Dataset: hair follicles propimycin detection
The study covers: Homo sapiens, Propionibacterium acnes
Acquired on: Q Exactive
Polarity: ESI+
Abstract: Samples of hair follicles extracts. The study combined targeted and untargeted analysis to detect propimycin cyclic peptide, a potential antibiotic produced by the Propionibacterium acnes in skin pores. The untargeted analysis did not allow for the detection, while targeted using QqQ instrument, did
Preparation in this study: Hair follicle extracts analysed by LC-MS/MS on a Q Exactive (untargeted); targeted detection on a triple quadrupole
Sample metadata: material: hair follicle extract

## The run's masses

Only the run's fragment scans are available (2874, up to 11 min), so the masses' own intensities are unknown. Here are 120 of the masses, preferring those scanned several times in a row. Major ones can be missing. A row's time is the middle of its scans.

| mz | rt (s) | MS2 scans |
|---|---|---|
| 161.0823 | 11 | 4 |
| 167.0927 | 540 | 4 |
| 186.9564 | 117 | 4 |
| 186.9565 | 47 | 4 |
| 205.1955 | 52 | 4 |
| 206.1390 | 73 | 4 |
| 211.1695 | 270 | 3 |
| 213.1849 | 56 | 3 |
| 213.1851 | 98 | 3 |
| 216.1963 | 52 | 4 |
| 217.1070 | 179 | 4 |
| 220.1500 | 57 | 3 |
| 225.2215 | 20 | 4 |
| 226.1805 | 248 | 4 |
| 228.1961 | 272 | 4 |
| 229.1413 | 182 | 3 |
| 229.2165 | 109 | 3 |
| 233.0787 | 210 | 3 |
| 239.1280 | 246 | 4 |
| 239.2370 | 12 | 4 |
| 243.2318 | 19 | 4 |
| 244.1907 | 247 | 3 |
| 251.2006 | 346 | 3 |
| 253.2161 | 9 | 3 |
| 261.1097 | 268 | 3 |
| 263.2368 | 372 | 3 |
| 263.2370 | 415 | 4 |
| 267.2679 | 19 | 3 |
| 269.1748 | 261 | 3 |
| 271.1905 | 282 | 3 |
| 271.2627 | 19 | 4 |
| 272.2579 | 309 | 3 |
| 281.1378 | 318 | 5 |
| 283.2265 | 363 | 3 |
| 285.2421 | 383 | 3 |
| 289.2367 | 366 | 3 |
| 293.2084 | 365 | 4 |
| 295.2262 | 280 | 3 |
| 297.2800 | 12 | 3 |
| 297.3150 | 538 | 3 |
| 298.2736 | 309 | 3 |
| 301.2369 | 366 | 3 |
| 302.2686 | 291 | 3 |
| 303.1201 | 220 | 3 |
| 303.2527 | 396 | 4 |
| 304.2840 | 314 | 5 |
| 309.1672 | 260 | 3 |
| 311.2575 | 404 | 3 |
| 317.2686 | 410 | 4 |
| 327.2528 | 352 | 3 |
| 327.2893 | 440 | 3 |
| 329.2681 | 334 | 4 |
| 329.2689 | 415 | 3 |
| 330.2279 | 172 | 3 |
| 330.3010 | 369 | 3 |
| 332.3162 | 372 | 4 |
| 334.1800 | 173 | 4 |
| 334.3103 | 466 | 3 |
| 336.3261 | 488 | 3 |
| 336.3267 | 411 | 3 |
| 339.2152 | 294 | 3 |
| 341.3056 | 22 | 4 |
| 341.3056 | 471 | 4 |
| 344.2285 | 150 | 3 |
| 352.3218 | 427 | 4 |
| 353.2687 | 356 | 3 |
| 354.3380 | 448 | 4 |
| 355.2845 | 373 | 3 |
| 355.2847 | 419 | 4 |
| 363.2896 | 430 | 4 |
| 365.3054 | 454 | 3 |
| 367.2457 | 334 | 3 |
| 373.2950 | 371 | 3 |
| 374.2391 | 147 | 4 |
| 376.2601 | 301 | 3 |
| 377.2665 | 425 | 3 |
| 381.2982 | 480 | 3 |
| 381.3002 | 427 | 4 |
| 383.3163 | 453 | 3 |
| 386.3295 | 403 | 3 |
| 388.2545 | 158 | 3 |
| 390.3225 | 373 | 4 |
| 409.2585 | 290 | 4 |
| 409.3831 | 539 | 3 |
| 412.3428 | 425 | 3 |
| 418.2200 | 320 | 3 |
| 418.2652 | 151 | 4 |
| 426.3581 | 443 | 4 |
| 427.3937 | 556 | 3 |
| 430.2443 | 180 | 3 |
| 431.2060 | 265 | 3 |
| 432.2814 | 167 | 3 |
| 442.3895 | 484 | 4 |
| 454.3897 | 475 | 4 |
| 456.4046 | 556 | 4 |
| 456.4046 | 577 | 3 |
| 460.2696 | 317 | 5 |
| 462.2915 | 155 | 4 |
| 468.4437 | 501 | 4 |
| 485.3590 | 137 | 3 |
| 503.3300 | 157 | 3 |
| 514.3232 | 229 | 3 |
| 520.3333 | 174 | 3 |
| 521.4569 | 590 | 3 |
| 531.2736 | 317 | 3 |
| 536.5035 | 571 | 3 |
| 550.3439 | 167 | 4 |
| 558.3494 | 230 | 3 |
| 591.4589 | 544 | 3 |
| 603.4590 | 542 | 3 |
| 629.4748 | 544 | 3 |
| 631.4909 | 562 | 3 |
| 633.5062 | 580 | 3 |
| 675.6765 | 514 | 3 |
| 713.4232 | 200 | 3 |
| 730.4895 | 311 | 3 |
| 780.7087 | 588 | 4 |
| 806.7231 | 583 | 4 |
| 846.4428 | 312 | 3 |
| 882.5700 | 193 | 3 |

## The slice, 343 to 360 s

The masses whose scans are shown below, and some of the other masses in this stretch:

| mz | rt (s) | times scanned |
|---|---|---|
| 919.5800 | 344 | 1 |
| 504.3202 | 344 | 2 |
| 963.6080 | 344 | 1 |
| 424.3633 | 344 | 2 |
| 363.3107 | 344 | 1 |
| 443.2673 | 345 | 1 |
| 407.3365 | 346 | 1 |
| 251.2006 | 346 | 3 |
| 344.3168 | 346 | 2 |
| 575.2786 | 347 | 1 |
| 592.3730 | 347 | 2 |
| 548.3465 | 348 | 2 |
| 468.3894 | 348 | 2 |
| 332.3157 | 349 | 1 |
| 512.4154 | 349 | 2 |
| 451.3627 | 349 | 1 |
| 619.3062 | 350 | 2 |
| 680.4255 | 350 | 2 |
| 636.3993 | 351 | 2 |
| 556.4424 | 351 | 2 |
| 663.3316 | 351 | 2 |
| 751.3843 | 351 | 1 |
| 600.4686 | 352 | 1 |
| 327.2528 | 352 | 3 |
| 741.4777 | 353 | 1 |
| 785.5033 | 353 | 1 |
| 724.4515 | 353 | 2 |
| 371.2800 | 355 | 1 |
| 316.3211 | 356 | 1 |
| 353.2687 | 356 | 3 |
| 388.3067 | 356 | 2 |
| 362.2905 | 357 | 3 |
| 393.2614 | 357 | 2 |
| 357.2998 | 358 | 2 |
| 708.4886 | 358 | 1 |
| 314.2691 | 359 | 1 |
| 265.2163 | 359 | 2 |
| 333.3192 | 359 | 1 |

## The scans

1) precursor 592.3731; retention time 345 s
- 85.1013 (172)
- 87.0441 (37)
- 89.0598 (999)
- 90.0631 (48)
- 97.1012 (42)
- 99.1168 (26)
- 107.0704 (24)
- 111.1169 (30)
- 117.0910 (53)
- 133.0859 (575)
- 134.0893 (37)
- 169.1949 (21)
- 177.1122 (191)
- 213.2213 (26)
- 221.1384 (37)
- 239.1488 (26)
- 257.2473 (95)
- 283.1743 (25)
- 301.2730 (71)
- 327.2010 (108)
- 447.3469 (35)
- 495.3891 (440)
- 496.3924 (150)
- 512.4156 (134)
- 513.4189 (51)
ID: Tentatively CCCCCCCCCCCCOCCOCCOCCOCCOCCOCCOCCOS(=O)(=O)O or a related isomer (C26H54O11S, [M+NH4]+). Confidence 0.57.
Peak formulas, by exact mass: 85.1013 C6H13+; 89.0598 C4H9O2+; 97.1012 C7H13+; 117.0910 C6H13O2+; 133.0859 C6H13O3+; 177.1122 C8H17O4+; 257.2473 C16H33O2+; 301.2730 C18H37O3+; 327.2010 C14H31O8+; 495.3891 C26H55O8+ loss of H3NO3S

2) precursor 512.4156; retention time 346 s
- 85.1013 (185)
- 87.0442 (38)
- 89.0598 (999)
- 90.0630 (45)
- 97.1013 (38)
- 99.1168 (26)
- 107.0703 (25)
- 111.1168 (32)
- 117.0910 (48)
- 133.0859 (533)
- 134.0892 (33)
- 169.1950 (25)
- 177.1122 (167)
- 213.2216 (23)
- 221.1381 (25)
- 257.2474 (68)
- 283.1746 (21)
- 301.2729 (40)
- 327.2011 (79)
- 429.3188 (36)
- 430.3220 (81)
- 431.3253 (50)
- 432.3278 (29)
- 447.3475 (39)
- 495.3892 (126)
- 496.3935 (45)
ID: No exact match. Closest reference: Polidocanol, CCCCCCCCCCCCOCCOCCOCCOCCOCCOCCOCCOCCOCCO ([M+NH4]+ 600.4681), shifted by -88.0524 (-C4H8O2). That gives C26H54O8 ([M+NH4]+). The scaffold is a hypothesis.
Peak formulas, by exact mass: 85.1013 C6H13+; 87.0442 C4H7O2+; 89.0598 C4H9O2+; 97.1013 C7H13+; 99.1168 C7H15+; 107.0703 C4H11O3+; 111.1168 C8H15+; 117.0910 C6H13O2+; 133.0859 C6H13O3+; 169.1950 C12H25+; 177.1122 C8H17O4+; 213.2216 C14H29O+; 221.1381 C10H21O5+; 257.2474 C16H33O2+; 283.1746 C12H27O7+; 327.2011 C14H31O8+ loss of C12H27N; 495.3892 C26H55O8+ loss of NH3

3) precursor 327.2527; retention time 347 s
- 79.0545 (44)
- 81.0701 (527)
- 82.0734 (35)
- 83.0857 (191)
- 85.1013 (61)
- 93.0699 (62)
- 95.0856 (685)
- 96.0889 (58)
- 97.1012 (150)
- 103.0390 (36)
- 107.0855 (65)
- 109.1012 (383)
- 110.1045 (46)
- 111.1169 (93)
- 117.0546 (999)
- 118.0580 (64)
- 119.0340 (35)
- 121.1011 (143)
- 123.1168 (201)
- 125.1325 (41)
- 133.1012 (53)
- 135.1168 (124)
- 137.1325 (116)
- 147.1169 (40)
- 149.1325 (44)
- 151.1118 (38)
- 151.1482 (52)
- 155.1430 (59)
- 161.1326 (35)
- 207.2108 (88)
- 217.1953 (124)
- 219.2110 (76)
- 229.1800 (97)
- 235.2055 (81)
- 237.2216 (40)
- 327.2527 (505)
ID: Composition C19H35O4+; not identified further. Confidence 0.98.
Peak formulas, by exact mass: 79.0545 C6H7+; 81.0701 C6H9+; 83.0857 C6H11+; 85.1013 C6H13+; 93.0699 C7H9+; 95.0856 C7H11+; 97.1012 C7H13+; 107.0855 C8H11+; 109.1012 C8H13+; 111.1169 C8H15+; 117.0546 C5H9O3+; 125.1325 C9H17+; 133.1012 C10H13+; 137.1325 C10H17+ loss of C9H18O4; 147.1169 C11H15+; 151.1482 C11H19+ loss of C8H16O4; 155.1430 C10H19O+ loss of C9H16O3; 207.2108 C15H27+ loss of C4H8O4; 217.1953 C16H25+; 219.2110 C16H27+ loss of C3H8O4; 229.1800 C13H25O3+ loss of C6H10O; 235.2055 C16H27O+ loss of C3H8O3; 237.2216 C16H29O+ loss of C3H6O3; 327.2527 C19H35O4+ (precursor)

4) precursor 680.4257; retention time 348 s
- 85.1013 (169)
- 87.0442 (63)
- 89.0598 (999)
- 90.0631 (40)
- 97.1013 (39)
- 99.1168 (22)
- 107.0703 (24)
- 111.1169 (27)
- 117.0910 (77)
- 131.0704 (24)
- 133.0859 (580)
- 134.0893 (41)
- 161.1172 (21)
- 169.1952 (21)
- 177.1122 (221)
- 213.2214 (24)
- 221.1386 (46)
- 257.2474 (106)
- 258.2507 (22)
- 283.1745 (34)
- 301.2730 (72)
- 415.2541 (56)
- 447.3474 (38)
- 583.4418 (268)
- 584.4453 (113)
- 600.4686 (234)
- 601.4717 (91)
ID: Tentatively CCCCCCCCCCCCOCCOCCOCCOCCOCCOCCOCCOCCOCCOS(=O)(=O)O or a related isomer (C30H62O13S, [M+NH4]+). Confidence 0.53. Class: Organic sulfuric acids and derivatives.
Peak formulas, by exact mass: 85.1013 C6H13+; 87.0442 C4H7O2+; 89.0598 C4H9O2+; 117.0910 C6H13O2+; 133.0859 C6H13O3+; 177.1122 C8H17O4+; 221.1386 C10H21O5+; 257.2474 C16H33O2+; 301.2730 C18H37O3+; 415.2541 C18H39O10+; 583.4418 C30H63O10+ loss of H3NO3S

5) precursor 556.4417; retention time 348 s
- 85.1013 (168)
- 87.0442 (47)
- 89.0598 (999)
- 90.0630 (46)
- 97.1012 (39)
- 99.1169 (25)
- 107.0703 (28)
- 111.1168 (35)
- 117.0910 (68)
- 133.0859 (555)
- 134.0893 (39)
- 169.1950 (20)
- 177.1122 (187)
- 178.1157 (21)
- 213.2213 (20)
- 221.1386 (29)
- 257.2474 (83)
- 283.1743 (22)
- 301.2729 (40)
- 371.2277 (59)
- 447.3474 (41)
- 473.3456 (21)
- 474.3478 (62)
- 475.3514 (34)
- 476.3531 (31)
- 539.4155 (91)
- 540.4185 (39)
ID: Composition C28H62NO9+; not identified further. Confidence 1.00.
Peak formulas, by exact mass: 85.1013 C6H13+; 87.0442 C4H7O2+; 89.0598 C4H9O2+; 117.0910 C6H13O2+; 133.0859 C6H13O3+; 177.1122 C8H17O4+; 257.2474 C16H33O2+; 301.2729 C18H37O3+; 371.2277 C16H35O9+ loss of C12H27N; 539.4155 C28H59O9+ loss of NH3

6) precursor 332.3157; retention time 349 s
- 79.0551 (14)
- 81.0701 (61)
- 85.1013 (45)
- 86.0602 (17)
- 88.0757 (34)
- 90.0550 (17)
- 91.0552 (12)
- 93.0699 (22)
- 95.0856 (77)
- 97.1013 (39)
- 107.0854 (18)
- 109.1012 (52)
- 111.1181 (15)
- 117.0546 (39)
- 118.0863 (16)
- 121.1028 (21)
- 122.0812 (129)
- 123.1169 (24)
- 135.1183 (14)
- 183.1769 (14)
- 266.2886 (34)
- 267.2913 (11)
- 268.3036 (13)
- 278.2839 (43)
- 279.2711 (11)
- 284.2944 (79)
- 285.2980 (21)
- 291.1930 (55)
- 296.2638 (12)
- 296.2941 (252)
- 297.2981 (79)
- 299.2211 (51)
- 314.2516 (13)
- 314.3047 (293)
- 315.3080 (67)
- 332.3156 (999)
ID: Ion formula probably C19H42NO3+. Confidence 0.60.
Peak formulas, by exact mass: 79.0551 C6H7+; 81.0701 C6H9+; 85.1013 C6H13+; 86.0602 C4H8NO+; 88.0757 C4H10NO+; 90.0550 C3H8NO2+; 91.0552 C7H7+; 93.0699 C7H9+; 95.0856 C7H11+; 97.1013 C7H13+; 107.0854 C8H11+; 109.1012 C8H13+; 117.0546 C5H9O3+; 118.0863 C5H12NO2+; 122.0812 C4H12NO3+; 278.2839 C19H36N+ loss of 3 H2O; 284.2944 C18H38NO+ loss of CH4O2; 296.2941 C19H38NO+ loss of 2 H2O; 314.3047 C19H40NO2+ loss of H2O; 332.3156 C19H42NO3+ (precursor)

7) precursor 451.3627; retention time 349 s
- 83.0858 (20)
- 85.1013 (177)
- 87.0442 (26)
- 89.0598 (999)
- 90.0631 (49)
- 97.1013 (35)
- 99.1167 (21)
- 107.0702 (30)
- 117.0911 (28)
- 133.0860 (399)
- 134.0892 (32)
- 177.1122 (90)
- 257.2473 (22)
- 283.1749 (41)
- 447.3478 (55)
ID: Composition C24H51O7+; not identified further. Confidence 1.00. Class: Organooxygen compounds.
Peak formulas, by exact mass: 85.1013 C6H13+; 283.1749 C12H27O7+ loss of C12H24

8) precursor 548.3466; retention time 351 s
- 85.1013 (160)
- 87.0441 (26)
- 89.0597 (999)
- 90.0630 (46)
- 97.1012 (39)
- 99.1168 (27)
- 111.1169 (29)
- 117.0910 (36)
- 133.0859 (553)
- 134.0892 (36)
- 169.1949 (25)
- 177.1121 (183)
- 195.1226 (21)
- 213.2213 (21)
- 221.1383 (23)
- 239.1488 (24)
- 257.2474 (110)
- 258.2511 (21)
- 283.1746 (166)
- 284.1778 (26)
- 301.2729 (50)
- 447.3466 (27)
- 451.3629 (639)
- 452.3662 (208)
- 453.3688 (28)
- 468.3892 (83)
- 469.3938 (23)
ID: Tentatively CCCCCCCCCCCCOCCOCCOCCOCCOCCOCCOS(=O)(=O)O or a related isomer (C24H50O10S, [M+NH4]+). Confidence 0.70.
Peak formulas, by exact mass: 85.1013 C6H13+; 89.0597 C4H9O2+; 133.0859 C6H13O3+; 177.1121 C8H17O4+; 257.2474 C16H33O2+; 283.1746 C12H27O7+; 301.2729 C18H37O3+; 451.3629 C24H51O7+ loss of H3NO3S

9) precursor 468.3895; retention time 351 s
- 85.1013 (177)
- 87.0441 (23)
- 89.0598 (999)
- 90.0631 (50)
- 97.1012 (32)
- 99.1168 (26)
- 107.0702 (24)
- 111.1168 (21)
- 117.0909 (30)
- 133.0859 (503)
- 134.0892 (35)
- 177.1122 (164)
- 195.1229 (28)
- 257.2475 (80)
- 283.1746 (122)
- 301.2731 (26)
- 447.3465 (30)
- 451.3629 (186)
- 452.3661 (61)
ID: Likely formula C24H50O7 ([M+NH4]+, ion C24H54NO7+). Confidence 0.81.
Ranked candidates for C24H50O7 [M+NH4]+: 0.20 Hexaethylene glycol monododecyl ether, CCCCCCCCCCCCOCCOCCOCCOCCOCCOCCO; 0.05 CCCCCCCCCCC(C)OCCOCCOCCOCCOCCOCCO (in silico); 0.75 not listed
Peak formulas, by exact mass: 85.1013 C6H13+; 257.2475 C16H33O2+; 283.1746 C12H27O7+ loss of C12H27N; 451.3629 C24H51O7+ loss of NH3

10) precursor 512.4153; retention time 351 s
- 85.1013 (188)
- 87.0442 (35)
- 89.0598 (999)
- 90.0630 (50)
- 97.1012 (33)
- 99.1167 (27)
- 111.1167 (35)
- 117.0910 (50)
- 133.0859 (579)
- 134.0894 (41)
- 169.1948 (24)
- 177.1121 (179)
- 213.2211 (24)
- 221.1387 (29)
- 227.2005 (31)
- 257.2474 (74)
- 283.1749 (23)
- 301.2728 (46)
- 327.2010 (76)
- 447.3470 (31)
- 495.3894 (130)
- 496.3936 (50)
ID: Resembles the [M+NH4]+ spectrum of Polidocanol (CCCCCCCCCCCCOCCOCCOCCOCCOCCOCCOCCOCCOCCO, m/z 600.4681); the precursor differs by -C4H8O2. Ion C26H58NO8+, neutral C26H54O8. Treat the relationship as a lead only.
Peak formulas, by exact mass: 85.1013 C6H13+; 87.0442 C4H7O2+; 89.0598 C4H9O2+; 97.1012 C7H13+; 99.1167 C7H15+; 111.1167 C8H15+; 117.0910 C6H13O2+; 133.0859 C6H13O3+; 169.1948 C12H25+; 177.1121 C8H17O4+; 213.2211 C14H29O+; 221.1387 C10H21O5+; 257.2474 C16H33O2+; 283.1749 C12H27O7+; 327.2010 C14H31O8+ loss of C12H27N; 495.3894 C26H55O8+ loss of NH3

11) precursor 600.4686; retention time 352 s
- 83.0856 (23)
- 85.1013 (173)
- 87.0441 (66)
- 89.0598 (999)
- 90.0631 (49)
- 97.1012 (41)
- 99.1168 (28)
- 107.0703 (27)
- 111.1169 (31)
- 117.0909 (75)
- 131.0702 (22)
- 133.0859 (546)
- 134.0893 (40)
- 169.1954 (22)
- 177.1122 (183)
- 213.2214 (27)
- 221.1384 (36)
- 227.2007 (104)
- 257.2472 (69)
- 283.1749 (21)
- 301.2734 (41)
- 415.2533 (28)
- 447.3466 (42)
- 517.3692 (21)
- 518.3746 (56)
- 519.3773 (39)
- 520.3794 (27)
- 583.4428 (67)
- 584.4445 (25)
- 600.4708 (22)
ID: Composition C30H66NO10+; not identified further. Confidence 1.00.
Peak formulas, by exact mass: 85.1013 C6H13+; 87.0441 C4H7O2+; 89.0598 C4H9O2+; 97.1012 C7H13+; 117.0909 C6H13O2+; 133.0859 C6H13O3+; 177.1122 C8H17O4+; 227.2007 C14H27O2+; 257.2472 C16H33O2+; 301.2734 C18H37O3+; 583.4428 C30H63O10+ loss of NH3; 600.4708 C30H66NO10+ (precursor)

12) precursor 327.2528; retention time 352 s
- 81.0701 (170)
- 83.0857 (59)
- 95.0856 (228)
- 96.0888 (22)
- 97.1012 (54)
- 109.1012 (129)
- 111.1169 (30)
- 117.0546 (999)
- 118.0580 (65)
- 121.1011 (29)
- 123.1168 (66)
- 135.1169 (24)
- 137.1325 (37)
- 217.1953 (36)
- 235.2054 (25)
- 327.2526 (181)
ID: Composition C19H35O4+; not identified further. Confidence 0.98.
Peak formulas, by exact mass: 81.0701 C6H9+; 83.0857 C6H11+; 95.0856 C7H11+; 97.1012 C7H13+; 109.1012 C8H13+; 117.0546 C5H9O3+; 327.2526 C19H35O4+ (precursor)

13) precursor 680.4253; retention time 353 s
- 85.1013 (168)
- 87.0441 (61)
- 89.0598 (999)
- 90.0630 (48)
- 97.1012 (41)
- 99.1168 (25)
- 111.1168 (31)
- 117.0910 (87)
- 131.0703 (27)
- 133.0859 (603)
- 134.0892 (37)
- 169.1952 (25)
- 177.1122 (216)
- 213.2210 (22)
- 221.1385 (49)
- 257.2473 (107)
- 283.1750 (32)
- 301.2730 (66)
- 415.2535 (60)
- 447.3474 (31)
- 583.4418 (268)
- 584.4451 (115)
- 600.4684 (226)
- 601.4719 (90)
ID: Tentatively CCCCCCCCCCCCOCCOCCOCCOCCOCCOCCOCCOCCOCCOS(=O)(=O)O or a related isomer (C30H62O13S, [M+NH4]+). Confidence 0.53.
Peak formulas, by exact mass: 85.1013 C6H13+; 87.0441 C4H7O2+; 89.0598 C4H9O2+; 97.1012 C7H13+; 117.0910 C6H13O2+; 133.0859 C6H13O3+; 177.1122 C8H17O4+; 221.1385 C10H21O5+; 257.2473 C16H33O2+; 301.2730 C18H37O3+; 415.2535 C18H39O10+; 583.4418 C30H63O10+ loss of H3NO3S

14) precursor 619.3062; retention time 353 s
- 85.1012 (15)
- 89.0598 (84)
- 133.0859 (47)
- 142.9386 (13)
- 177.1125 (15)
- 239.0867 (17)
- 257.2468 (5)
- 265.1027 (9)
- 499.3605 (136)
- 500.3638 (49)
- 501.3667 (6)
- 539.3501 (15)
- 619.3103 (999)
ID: Neutral losses: SO3 to 539.3501. Low-mass fragments fit 89.0598 C4H9O2+, 85.1012 C6H13+. Commonly read as 89.0598 (polyethylene glycol unit), though other structures fit.

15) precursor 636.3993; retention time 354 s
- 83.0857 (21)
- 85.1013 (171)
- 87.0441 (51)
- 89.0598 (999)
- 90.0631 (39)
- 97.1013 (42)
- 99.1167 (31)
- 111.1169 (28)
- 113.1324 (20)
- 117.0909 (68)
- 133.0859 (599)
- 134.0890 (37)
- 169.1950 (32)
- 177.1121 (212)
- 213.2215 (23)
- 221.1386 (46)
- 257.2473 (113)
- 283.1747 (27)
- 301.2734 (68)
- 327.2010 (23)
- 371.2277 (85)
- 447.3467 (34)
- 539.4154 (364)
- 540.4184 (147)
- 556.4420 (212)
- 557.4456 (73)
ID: [M+NH4]+ of C28H58O12S; probably CCCCCCCCCCCCOCCOCCOCCOCCOCCOCCOCCOCCOS(=O)(=O)O or a near isomer. Confidence 0.71.
Peak formulas, by exact mass: 85.1013 C6H13+; 87.0441 C4H7O2+; 89.0598 C4H9O2+; 97.1013 C7H13+; 117.0909 C6H13O2+; 133.0859 C6H13O3+; 177.1121 C8H17O4+; 221.1386 C10H21O5+; 257.2473 C16H33O2+; 301.2734 C18H37O3+; 371.2277 C16H35O9+; 539.4154 C28H59O9+ loss of H3NO3S

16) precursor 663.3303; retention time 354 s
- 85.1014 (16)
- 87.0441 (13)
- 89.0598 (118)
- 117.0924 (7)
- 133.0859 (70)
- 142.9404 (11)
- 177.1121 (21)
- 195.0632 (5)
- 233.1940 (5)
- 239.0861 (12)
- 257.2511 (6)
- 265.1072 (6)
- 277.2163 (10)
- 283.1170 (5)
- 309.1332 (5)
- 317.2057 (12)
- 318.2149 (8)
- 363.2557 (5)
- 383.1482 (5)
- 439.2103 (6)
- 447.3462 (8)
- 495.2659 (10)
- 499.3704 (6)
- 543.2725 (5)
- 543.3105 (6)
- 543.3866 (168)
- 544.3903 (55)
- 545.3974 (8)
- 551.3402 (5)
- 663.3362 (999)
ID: Low-mass fragments fit 89.0598 C4H9O2+, 87.0441 C4H7O2+, 85.1014 C6H13+. Commonly read as 89.0598 (polyethylene glycol unit), though other structures fit.

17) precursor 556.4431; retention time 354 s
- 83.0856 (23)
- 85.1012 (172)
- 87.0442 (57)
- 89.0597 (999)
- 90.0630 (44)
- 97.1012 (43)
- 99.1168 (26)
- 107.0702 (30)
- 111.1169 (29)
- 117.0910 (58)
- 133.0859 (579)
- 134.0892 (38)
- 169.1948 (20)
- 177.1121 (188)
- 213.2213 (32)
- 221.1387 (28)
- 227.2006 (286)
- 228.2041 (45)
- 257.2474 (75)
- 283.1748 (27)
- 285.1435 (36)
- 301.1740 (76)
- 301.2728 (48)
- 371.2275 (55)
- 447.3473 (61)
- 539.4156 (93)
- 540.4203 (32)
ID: Composition C28H62NO9+; not identified further. Confidence 1.00.
Peak formulas, by exact mass: 85.1012 C6H13+; 87.0442 C4H7O2+; 89.0597 C4H9O2+; 97.1012 C7H13+; 117.0910 C6H13O2+; 133.0859 C6H13O3+; 177.1121 C8H17O4+; 227.2006 C14H27O2+; 257.2474 C16H33O2+; 301.2728 C18H37O3+; 371.2275 C16H35O9+ loss of C12H27N; 539.4156 C28H59O9+ loss of NH3

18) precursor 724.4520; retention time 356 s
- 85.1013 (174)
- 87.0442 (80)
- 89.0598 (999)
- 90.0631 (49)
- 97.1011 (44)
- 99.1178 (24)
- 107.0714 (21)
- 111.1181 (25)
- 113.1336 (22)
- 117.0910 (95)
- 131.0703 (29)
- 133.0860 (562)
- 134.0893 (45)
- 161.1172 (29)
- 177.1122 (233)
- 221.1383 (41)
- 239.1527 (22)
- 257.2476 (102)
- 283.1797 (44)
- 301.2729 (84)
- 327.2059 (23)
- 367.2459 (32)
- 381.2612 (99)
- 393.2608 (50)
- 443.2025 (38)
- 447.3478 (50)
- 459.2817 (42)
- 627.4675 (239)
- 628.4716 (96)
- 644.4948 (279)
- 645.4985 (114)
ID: Tentatively CCCCCCCCCCCCOCCOCCOCCOCCOCCOCCOCCOCCOCCOCCOS(=O)(=O)O or a related isomer (C32H66O14S, [M+NH4]+). Confidence 0.65.
Peak formulas, by exact mass: 85.1013 C6H13+; 87.0442 C4H7O2+; 89.0598 C4H9O2+; 97.1011 C7H13+; 117.0910 C6H13O2+; 133.0860 C6H13O3+; 177.1122 C8H17O4+; 221.1383 C10H21O5+; 257.2476 C16H33O2+; 301.2729 C18H37O3+; 381.2612 C26H37S+; 393.2608 C27H37S+; 459.2817 C20H43O11+; 627.4675 C32H67O11+ loss of H3NO3S

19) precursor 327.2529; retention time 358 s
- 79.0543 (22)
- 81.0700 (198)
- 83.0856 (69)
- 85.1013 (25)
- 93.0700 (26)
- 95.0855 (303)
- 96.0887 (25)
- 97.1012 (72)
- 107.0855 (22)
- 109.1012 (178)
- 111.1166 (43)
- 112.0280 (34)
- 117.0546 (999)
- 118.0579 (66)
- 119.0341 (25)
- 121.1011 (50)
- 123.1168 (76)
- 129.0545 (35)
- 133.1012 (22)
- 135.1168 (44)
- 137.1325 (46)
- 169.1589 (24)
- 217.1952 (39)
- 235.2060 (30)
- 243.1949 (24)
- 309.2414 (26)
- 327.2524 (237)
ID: Composition C19H35O4+; not identified further. Confidence 0.98.
Peak formulas, by exact mass: 81.0700 C6H9+; 83.0856 C6H11+; 95.0855 C7H11+; 97.1012 C7H13+; 109.1012 C8H13+; 111.1166 C8H15+; 117.0546 C5H9O3+; 137.1325 C10H17+ loss of C9H18O4; 327.2524 C19H35O4+ (precursor)

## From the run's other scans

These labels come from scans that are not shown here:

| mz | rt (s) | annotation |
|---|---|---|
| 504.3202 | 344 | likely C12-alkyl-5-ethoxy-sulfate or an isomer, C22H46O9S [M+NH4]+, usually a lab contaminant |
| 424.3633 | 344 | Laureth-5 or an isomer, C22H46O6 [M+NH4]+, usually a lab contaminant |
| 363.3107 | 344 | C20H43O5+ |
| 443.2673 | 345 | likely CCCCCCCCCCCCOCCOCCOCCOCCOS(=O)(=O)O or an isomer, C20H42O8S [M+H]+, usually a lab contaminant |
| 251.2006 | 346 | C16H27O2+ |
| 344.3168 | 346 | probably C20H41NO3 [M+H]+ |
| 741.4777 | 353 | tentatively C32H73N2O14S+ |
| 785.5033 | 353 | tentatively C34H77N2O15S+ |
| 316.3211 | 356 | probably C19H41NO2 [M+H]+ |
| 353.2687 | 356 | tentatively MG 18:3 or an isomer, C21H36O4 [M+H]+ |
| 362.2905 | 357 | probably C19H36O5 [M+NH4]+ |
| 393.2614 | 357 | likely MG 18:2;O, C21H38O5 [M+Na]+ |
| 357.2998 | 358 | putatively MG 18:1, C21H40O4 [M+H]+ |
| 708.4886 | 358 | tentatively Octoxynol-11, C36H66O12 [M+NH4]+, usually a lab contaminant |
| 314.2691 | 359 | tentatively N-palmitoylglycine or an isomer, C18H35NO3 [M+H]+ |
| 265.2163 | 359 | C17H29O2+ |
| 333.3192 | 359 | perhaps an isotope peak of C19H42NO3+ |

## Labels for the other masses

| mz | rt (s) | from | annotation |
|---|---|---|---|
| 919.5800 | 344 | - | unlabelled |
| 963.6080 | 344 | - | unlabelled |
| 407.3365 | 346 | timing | probably [M+H]+ of the molecule that gives 424.3633 (Laureth-5 or an isomer), usually a lab contaminant |
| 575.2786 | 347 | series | likely a PEG-type polymer or detergent, in a series with steps of C2H4O |
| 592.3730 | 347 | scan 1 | tentatively CCCCCCCCCCCCOCCOCCOCCOCCOCCOCCOCCOS(=O)(=O)O or an isomer, C26H54O11S [M+NH4]+, usually a lab contaminant |
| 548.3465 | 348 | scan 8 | tentatively CCCCCCCCCCCCOCCOCCOCCOCCOCCOCCOS(=O)(=O)O or an isomer, C24H50O10S [M+NH4]+, usually a lab contaminant |
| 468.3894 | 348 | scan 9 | probably C24H50O7 [M+NH4]+, in a PEG-type series, so probably a contaminant |
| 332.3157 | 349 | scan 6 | tentatively C19H42NO3+ |
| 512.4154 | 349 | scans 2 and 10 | probably C26H54O8 [M+NH4]+, in a PEG-type series, so probably a contaminant |
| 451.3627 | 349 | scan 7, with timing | probably [M+H]+ of the molecule that gives 468.3894 (C24H50O7), in a PEG-type series, so probably a contaminant |
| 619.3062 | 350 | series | likely a PEG-type polymer or detergent, in a series with steps of C2H4O |
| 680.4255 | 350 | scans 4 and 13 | tentatively CCCCCCCCCCCCOCCOCCOCCOCCOCCOCCOCCOCCOCCOS(=O)(=O)O or an isomer, C30H62O13S [M+NH4]+, usually a lab contaminant |
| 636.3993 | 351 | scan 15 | likely CCCCCCCCCCCCOCCOCCOCCOCCOCCOCCOCCOCCOS(=O)(=O)O or an isomer, C28H58O12S [M+NH4]+, usually a lab contaminant |
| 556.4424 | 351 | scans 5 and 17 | C28H62NO9+, in a PEG-type series, so probably a contaminant |
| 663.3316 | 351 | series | likely a PEG-type polymer or detergent, in a series with steps of C2H4O |
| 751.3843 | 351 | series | likely a PEG-type polymer or detergent, in a series with steps of C2H4O |
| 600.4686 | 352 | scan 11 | C30H66NO10+, in a PEG-type series, so probably a contaminant |
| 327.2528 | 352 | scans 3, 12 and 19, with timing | probably [M+H-H2O]+ of the molecule that gives 362.2905 (C19H36O5) |
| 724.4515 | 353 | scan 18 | tentatively CCCCCCCCCCCCOCCOCCOCCOCCOCCOCCOCCOCCOCCOCCOS(=O)(=O)O or an isomer, C32H66O14S [M+NH4]+, usually a lab contaminant |
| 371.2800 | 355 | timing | probably [M+H]+ of the molecule that gives 393.2614 (likely MG 18:2;O) |
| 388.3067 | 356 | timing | probably [M+NH4]+ of the molecule that gives 393.2614 (likely MG 18:2;O) |

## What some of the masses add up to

- At 344 s, 2 masses probably come from one molecule, Laureth-5 or an isomer (C22H46O6), usually a lab contaminant: 424.3633 [M+NH4]+ and 407.3365 [M+H]+.
- At 348 s, 2 masses probably come from one molecule, C24H50O7, in a PEG-type series, so probably a contaminant: 468.3894 [M+NH4]+ and 451.3627 [M+H]+.
- At 357 s, 2 masses probably come from one molecule, C19H36O5: 362.2905 [M+NH4]+ and 327.2528 [M+H-H2O]+.
- At 357 s, 3 masses probably come from one molecule, likely MG 18:2;O (C21H38O5): 393.2614 [M+Na]+, 371.2800 [M+H]+ and 388.3067 [M+NH4]+.